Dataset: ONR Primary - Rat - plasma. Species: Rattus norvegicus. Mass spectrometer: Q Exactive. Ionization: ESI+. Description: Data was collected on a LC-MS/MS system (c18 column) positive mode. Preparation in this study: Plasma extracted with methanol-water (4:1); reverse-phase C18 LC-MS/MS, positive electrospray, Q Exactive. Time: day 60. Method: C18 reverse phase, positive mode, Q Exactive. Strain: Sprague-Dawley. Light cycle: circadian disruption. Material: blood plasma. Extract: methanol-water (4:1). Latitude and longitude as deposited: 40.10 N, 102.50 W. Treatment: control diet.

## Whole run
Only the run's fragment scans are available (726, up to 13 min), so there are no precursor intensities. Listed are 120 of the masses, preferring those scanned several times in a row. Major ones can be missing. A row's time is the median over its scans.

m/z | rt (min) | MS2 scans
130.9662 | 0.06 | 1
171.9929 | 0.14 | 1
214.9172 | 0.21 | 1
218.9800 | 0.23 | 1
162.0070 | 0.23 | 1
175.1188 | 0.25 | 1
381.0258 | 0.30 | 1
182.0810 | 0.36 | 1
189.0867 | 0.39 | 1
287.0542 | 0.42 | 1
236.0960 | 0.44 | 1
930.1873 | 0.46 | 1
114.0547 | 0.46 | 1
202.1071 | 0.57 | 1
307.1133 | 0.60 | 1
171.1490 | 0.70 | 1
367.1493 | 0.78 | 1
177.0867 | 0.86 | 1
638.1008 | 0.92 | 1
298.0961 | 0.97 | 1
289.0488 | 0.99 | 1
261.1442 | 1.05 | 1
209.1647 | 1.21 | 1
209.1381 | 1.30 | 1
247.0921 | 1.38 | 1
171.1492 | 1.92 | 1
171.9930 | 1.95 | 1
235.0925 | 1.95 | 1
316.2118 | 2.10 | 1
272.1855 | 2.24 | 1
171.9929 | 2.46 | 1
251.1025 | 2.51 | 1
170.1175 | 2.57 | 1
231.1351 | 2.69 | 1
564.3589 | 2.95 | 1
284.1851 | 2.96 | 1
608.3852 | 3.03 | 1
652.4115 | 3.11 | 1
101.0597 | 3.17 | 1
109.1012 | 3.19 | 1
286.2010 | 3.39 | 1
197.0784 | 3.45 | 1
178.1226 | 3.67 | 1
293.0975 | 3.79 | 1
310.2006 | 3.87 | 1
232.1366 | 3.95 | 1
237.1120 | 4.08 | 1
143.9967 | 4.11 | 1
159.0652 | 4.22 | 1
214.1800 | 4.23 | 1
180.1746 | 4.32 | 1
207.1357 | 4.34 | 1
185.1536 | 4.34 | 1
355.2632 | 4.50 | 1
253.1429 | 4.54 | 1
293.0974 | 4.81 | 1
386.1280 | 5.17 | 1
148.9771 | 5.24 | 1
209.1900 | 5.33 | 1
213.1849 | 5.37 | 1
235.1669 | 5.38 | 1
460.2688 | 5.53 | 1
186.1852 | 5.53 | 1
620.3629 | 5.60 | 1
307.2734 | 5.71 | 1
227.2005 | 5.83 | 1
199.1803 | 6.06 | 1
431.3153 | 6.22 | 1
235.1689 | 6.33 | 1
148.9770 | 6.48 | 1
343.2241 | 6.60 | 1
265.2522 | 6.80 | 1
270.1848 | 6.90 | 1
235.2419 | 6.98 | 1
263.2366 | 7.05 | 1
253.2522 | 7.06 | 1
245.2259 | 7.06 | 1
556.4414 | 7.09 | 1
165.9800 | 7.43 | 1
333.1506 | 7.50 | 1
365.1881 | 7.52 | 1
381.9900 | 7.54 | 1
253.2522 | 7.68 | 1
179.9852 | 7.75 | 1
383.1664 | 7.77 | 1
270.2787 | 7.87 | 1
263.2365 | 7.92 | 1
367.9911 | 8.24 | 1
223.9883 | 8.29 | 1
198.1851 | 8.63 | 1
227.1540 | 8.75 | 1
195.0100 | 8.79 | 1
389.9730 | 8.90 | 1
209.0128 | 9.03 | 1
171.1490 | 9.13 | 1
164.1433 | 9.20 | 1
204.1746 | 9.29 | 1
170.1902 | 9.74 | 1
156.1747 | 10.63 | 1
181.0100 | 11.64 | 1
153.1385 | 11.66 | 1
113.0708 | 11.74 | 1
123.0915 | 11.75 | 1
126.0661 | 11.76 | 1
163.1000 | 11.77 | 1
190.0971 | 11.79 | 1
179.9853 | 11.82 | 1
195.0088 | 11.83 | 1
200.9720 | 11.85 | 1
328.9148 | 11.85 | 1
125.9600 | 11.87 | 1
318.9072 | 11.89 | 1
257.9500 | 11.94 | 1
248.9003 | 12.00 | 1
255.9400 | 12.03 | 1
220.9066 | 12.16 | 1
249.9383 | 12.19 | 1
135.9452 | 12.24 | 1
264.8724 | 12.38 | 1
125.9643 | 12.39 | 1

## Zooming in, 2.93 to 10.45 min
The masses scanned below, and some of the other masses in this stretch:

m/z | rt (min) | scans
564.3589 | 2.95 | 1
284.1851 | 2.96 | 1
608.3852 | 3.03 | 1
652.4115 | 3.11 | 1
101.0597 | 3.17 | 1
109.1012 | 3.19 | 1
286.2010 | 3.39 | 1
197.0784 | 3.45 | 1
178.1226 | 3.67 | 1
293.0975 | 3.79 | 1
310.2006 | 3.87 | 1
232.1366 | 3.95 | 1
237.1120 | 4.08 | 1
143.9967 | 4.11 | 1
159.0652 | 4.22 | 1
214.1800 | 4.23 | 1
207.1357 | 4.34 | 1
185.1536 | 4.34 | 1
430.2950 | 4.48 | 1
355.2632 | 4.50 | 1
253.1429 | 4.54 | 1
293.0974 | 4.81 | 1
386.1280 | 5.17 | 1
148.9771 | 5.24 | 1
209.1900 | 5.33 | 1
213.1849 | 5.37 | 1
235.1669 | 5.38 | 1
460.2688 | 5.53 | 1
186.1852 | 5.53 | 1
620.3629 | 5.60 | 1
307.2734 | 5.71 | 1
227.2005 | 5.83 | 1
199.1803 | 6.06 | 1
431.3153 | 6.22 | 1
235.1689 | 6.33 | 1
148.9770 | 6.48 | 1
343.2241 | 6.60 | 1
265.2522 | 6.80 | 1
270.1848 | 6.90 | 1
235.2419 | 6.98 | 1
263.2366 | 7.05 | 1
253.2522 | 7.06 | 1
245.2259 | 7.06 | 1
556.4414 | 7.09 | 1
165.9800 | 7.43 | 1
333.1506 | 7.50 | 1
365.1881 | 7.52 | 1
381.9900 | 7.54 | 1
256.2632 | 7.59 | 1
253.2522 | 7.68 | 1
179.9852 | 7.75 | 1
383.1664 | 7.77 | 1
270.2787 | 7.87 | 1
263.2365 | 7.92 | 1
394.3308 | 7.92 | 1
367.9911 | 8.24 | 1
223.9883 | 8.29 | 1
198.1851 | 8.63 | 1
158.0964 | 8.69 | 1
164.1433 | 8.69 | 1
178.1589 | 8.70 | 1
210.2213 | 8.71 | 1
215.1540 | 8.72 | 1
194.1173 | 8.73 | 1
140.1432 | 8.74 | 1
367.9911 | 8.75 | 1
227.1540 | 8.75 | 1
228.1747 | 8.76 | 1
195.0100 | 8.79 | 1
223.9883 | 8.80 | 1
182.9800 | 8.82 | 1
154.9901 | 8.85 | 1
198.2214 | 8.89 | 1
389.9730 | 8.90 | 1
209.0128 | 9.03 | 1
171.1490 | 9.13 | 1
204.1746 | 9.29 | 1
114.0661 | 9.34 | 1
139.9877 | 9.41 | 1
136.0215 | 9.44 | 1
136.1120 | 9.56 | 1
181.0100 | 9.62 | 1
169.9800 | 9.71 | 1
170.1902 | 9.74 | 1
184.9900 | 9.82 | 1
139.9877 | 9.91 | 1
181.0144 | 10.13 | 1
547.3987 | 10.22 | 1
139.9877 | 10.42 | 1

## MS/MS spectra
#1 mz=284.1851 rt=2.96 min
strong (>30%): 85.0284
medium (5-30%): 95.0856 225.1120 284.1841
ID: Fragment formulas: 225.1120 C12H17O4+, 95.0856 C7H11+, 85.0284 C4H5O2+. Ion formula C15H26NO4+; adduct and structure open. Likely class: Fatty Acyls.

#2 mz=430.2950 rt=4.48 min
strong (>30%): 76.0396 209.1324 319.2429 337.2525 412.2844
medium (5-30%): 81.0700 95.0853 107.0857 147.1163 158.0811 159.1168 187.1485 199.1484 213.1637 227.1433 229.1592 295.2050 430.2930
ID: Neutral losses: H2O (water) to 412.2844. glycocholic acid, C26H43NO6, [M+H-2H2O]+, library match (level 2). SMILES CC(CCC(=O)NCC(=O)O)C1CCC2C3C(O)CC4CC(O)CCC4(C)C3CC(O)C12C. Compound class: Steroids and steroid derivatives.

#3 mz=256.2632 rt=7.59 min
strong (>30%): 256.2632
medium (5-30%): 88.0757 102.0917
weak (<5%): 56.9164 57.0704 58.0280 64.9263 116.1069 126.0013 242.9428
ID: Assigned product ions: 116.1069 C6H14NO+, 102.0917 C5H12NO+, 88.0757 C4H10NO+, 57.0704 C4H9+. C16H34NO+; most likely C16H33NO as [M+H]+. No structure assigned.
Ranked candidates for C16H33NO [M+H]+: Palmitamide, CCCCCCCCCCCCCCCC(N)=O, p=42%; 4-Dodecylmorpholine, CCCCCCCCCCCCN1CCOCC1, p=4%; not listed, p=54%

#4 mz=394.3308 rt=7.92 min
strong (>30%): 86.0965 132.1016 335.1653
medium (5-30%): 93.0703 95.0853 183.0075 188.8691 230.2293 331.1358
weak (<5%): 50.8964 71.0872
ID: Fragment formulas: 132.1016 C6H14NO2+, 86.0965 C5H12N+. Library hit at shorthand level: FA 18:2 amide of leucine | C24H43NO3 | [M+H]+. Double-bond position and branching are not determined. Belongs to N-acyl amide.

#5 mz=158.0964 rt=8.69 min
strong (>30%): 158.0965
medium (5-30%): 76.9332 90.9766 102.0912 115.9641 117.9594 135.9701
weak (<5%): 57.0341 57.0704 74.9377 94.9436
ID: Reads as inorganic or metal-containing ion. This scan alone may not settle the call.

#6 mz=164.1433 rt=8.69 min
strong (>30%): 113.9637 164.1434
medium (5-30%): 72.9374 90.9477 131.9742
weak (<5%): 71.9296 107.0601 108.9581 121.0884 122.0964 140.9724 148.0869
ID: Reads as inorganic or metal-containing ion.

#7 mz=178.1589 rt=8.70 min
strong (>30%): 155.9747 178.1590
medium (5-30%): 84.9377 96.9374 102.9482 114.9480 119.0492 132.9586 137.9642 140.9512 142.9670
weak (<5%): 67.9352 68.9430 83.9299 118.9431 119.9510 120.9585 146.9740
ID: Reads as inorganic or metal-containing ion. This scan alone may not settle the call.

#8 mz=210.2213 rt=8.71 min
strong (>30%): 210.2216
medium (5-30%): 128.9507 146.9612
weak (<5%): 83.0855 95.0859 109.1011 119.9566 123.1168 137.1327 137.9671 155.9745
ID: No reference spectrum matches. No confident formula.

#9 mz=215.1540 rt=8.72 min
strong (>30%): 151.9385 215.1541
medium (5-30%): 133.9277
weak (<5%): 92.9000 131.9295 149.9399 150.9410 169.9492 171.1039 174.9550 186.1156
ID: Reads as inorganic or metal-containing ion.

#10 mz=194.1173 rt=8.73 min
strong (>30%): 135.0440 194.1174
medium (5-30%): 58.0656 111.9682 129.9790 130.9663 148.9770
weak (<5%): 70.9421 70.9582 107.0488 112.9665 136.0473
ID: Fragments: 135.0440 C8H7O2+, 107.0488 C7H7O+, 58.0656 C3H8N+. [M]+ of C11H16NO2; best candidate, uncertain: (4-carboxyphenyl)methyl-trimethylazanium, C[N+](C)(C)Cc1ccc(C(=O)O)cc1.
Ranked candidates for C11H16NO2 [M]+: (4-carboxyphenyl)methyl-trimethylazanium, C[N+](C)(C)Cc1ccc(C(=O)O)cc1, p=53%; not listed, p=47%

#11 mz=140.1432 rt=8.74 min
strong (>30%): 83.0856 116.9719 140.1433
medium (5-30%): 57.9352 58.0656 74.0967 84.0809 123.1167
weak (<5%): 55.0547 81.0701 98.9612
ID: Peaks explained: 123.1167 C9H15+, 84.0809 C5H10N+, 83.0856 C6H11+, 74.0967 C4H12N+. C9H18N+; most likely C9H17N as [M+H]+. No structure assigned.
Ranked candidates for C9H17N [M+H]+: 2,4,4,5,5-pentamethyl-3H-pyrrole, CC1=NC(C)(C)C(C)(C)C1, p=9%; 2,2,4,6-tetramethyl-3,4-dihydro-1H-pyridine, CC1=CC(C)CC(C)(C)N1, p=7%; 2,6-dimethylhept-5-en-1-imine, CC(C)=CCCC(C)C=N, p=3%; not listed, p=81%

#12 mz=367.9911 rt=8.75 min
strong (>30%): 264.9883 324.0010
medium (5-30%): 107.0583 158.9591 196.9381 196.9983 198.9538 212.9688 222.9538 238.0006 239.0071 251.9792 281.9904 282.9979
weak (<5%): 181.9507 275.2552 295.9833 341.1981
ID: Reads as iron adduct ion (FeC9H14NO11+).

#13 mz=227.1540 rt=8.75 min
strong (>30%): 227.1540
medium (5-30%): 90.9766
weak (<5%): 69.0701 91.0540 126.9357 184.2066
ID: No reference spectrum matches. No confident formula.

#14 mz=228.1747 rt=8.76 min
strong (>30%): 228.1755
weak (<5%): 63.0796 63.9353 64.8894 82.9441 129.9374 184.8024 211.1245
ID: Best ion formula, uncertain: C16H22N+. This scan alone may not settle the call.

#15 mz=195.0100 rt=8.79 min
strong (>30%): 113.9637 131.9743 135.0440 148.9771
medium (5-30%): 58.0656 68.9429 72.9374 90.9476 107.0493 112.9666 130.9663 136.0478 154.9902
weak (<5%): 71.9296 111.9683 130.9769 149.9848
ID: Reads as inorganic or metal-containing ion.

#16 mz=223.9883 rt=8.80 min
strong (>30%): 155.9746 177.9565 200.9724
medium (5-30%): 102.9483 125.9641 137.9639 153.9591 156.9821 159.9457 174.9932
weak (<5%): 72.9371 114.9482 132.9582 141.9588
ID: Reads as inorganic or metal-containing ion.

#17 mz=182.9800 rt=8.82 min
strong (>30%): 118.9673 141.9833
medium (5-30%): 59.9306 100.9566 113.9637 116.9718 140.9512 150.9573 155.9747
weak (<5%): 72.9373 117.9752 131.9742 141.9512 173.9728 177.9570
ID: Reads as inorganic or metal-containing ion.

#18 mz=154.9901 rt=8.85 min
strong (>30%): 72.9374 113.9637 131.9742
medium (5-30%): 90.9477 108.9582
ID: Reads as inorganic or metal-containing ion.

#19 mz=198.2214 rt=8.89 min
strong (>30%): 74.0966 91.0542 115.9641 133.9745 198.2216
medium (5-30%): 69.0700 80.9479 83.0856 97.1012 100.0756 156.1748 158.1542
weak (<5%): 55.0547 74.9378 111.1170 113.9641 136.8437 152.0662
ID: Assigned product ions: 83.0856 C6H11+, 74.0966 C4H12N+, 69.0700 C5H9+. C13H28N+; most likely C13H27N as [M+H]+. No structure assigned.

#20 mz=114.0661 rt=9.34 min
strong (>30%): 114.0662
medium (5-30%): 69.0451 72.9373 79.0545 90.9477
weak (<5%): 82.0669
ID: C4H8N3O+; most likely C4H7N3O as [M+H]+. No structure assigned. Likely class: Carboxylic acids and derivatives.

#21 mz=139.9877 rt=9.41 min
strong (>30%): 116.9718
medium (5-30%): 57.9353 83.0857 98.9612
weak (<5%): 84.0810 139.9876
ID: Reads as inorganic or metal-containing ion. This scan alone may not settle the call.

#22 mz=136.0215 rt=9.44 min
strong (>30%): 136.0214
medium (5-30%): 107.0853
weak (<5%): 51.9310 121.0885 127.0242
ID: Best ion formula, uncertain: C7H6NS+.

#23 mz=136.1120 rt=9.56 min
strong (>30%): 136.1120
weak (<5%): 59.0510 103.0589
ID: Ion formula C9H14N+; adduct and structure open. This scan alone may not settle the call.

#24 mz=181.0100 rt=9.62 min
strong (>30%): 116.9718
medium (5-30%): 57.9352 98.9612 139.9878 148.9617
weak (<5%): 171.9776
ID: Reads as inorganic or metal-containing ion.

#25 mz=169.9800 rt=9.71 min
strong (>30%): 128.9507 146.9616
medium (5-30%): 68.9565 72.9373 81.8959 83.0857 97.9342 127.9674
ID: Reads as inorganic or metal-containing ion.

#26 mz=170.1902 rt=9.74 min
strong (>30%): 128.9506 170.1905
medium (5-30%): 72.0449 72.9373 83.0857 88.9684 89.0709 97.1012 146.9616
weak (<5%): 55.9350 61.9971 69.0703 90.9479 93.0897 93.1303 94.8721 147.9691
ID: Assigned product ions: 97.1012 C7H13+, 83.0857 C6H11+, 69.0703 C5H9+. Ion formula C11H24N+; adduct and structure open. Much of the strong signal is not assigned to this ion.

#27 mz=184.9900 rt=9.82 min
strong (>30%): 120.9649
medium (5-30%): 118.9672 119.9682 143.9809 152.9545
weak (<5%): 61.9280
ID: Reads as inorganic or metal-containing ion.

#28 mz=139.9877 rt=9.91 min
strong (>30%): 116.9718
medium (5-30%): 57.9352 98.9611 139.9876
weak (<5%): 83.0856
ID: Reads as inorganic or metal-containing ion. This scan alone may not settle the call.

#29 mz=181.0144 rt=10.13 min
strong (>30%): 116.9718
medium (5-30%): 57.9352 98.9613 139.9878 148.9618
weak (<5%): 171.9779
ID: Reads as inorganic or metal-containing ion.

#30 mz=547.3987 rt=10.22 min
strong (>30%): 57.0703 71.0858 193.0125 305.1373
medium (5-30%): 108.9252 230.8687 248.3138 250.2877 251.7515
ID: Assigned product ions: 305.1373 C17H21O5+, 193.0125 C9H5O5+, 71.0858 C5H11+. C33H55O6+; most likely C33H54O6 as [M+H]+. No structure assigned. Likely class: Benzene and substituted derivatives.

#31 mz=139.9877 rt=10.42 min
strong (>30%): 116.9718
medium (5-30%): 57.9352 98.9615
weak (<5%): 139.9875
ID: Reads as inorganic or metal-containing ion.

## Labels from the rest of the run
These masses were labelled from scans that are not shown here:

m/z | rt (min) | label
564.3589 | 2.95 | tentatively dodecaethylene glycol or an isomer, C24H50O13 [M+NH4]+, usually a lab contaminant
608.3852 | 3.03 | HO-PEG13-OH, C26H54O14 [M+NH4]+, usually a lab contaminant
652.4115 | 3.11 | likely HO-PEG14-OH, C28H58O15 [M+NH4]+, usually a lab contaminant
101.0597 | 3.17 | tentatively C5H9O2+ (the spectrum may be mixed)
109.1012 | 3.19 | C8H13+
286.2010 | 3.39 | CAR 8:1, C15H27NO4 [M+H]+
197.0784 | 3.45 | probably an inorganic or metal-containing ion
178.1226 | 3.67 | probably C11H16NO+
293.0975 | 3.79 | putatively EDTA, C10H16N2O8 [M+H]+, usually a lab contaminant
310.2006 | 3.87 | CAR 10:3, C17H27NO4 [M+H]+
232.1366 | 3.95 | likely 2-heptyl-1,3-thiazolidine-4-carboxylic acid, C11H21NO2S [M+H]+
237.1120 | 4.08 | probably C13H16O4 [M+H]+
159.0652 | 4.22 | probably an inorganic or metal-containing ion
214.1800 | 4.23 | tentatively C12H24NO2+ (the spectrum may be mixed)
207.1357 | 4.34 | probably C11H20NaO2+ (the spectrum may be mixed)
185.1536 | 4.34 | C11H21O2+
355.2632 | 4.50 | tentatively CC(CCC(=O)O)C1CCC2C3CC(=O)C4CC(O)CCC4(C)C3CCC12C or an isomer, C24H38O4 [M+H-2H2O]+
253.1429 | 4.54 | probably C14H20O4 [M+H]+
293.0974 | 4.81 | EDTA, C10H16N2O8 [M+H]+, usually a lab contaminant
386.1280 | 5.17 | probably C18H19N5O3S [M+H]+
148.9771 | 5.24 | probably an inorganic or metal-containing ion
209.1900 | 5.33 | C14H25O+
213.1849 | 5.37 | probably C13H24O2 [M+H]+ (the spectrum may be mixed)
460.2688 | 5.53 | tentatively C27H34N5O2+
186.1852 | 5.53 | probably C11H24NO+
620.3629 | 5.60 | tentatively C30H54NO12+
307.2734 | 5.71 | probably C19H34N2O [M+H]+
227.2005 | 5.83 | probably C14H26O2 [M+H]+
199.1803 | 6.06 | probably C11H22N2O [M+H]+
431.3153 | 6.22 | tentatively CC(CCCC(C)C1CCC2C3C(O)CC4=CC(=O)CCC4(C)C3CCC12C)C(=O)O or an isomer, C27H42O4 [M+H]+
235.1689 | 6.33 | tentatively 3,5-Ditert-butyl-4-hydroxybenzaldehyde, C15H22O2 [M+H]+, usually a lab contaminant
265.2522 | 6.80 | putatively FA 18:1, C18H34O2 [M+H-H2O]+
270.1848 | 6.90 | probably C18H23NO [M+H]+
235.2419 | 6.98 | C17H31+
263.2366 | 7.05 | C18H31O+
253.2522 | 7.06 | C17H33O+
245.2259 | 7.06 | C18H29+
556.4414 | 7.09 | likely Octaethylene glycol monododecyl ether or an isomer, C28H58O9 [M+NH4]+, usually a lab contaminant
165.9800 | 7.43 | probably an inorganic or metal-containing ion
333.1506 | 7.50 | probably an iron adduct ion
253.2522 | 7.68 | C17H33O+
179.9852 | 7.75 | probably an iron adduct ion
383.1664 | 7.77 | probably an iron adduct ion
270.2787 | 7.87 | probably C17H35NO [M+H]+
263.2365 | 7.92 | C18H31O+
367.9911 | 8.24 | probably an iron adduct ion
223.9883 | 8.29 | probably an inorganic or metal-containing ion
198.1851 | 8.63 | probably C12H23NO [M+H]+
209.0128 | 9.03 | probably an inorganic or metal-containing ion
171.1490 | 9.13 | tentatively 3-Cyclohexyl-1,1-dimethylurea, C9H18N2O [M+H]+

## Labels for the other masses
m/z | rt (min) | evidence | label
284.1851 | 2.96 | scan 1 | C15H26NO4+
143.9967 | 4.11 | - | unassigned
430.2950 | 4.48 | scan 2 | putatively glycocholic acid, C26H43NO6 [M+H-2H2O]+
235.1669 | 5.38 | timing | probably [M+Na]+ of the molecule that gives 213.1849 (C13H24O2)
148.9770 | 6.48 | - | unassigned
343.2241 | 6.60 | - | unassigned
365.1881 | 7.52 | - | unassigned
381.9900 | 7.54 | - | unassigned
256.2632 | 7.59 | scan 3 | probably C16H33NO [M+H]+
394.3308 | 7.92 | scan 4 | putatively FA 18:2 amide of leucine, C24H43NO3 [M+H]+
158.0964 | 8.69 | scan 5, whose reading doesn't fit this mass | unassigned
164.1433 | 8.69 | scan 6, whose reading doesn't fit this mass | unassigned
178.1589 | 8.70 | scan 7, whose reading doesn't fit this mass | unassigned
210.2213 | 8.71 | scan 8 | unassigned
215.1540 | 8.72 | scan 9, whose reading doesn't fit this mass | unassigned
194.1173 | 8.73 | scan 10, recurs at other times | tentatively (4-carboxyphenyl)methyl-trimethylazanium, C11H16NO2 [M]+, usually a lab contaminant (perhaps background, or a peak's tail)
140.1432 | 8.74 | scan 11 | probably C9H17N [M+H]+
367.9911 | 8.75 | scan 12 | probably an iron adduct ion
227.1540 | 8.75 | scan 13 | unassigned
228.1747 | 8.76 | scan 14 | tentatively C16H22N+
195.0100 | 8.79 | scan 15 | probably an inorganic or metal-containing ion
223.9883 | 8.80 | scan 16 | probably an inorganic or metal-containing ion
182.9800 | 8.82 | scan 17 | probably an inorganic or metal-containing ion
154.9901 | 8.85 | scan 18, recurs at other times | probably an inorganic or metal-containing ion (perhaps background, or a peak's tail)
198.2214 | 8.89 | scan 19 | probably C13H27N [M+H]+
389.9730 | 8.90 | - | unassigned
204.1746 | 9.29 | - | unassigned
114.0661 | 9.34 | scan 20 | probably C4H7N3O [M+H]+
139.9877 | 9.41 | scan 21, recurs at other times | probably an inorganic or metal-containing ion (perhaps background, or a peak's tail)
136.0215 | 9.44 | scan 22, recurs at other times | tentatively C7H6NS+ (perhaps background, or a peak's tail)
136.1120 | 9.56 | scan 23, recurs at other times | probably C9H14N+ (perhaps background, or a peak's tail)
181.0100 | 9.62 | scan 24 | probably an inorganic or metal-containing ion
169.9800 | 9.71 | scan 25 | probably an inorganic or metal-containing ion
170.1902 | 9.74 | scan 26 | probably C11H24N+ (the spectrum may be mixed)
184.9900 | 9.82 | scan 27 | probably an inorganic or metal-containing ion
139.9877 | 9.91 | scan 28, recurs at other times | probably an inorganic or metal-containing ion (perhaps background, or a peak's tail)
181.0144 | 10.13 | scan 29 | probably an inorganic or metal-containing ion
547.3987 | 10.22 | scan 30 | probably C33H54O6 [M+H]+
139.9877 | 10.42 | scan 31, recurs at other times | probably an inorganic or metal-containing ion (perhaps background, or a peak's tail)

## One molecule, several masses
- At 5.37 min, 2 masses probably come from one molecule, C13H24O2: 213.1849 [M+H]+ and 235.1669 [M+Na]+.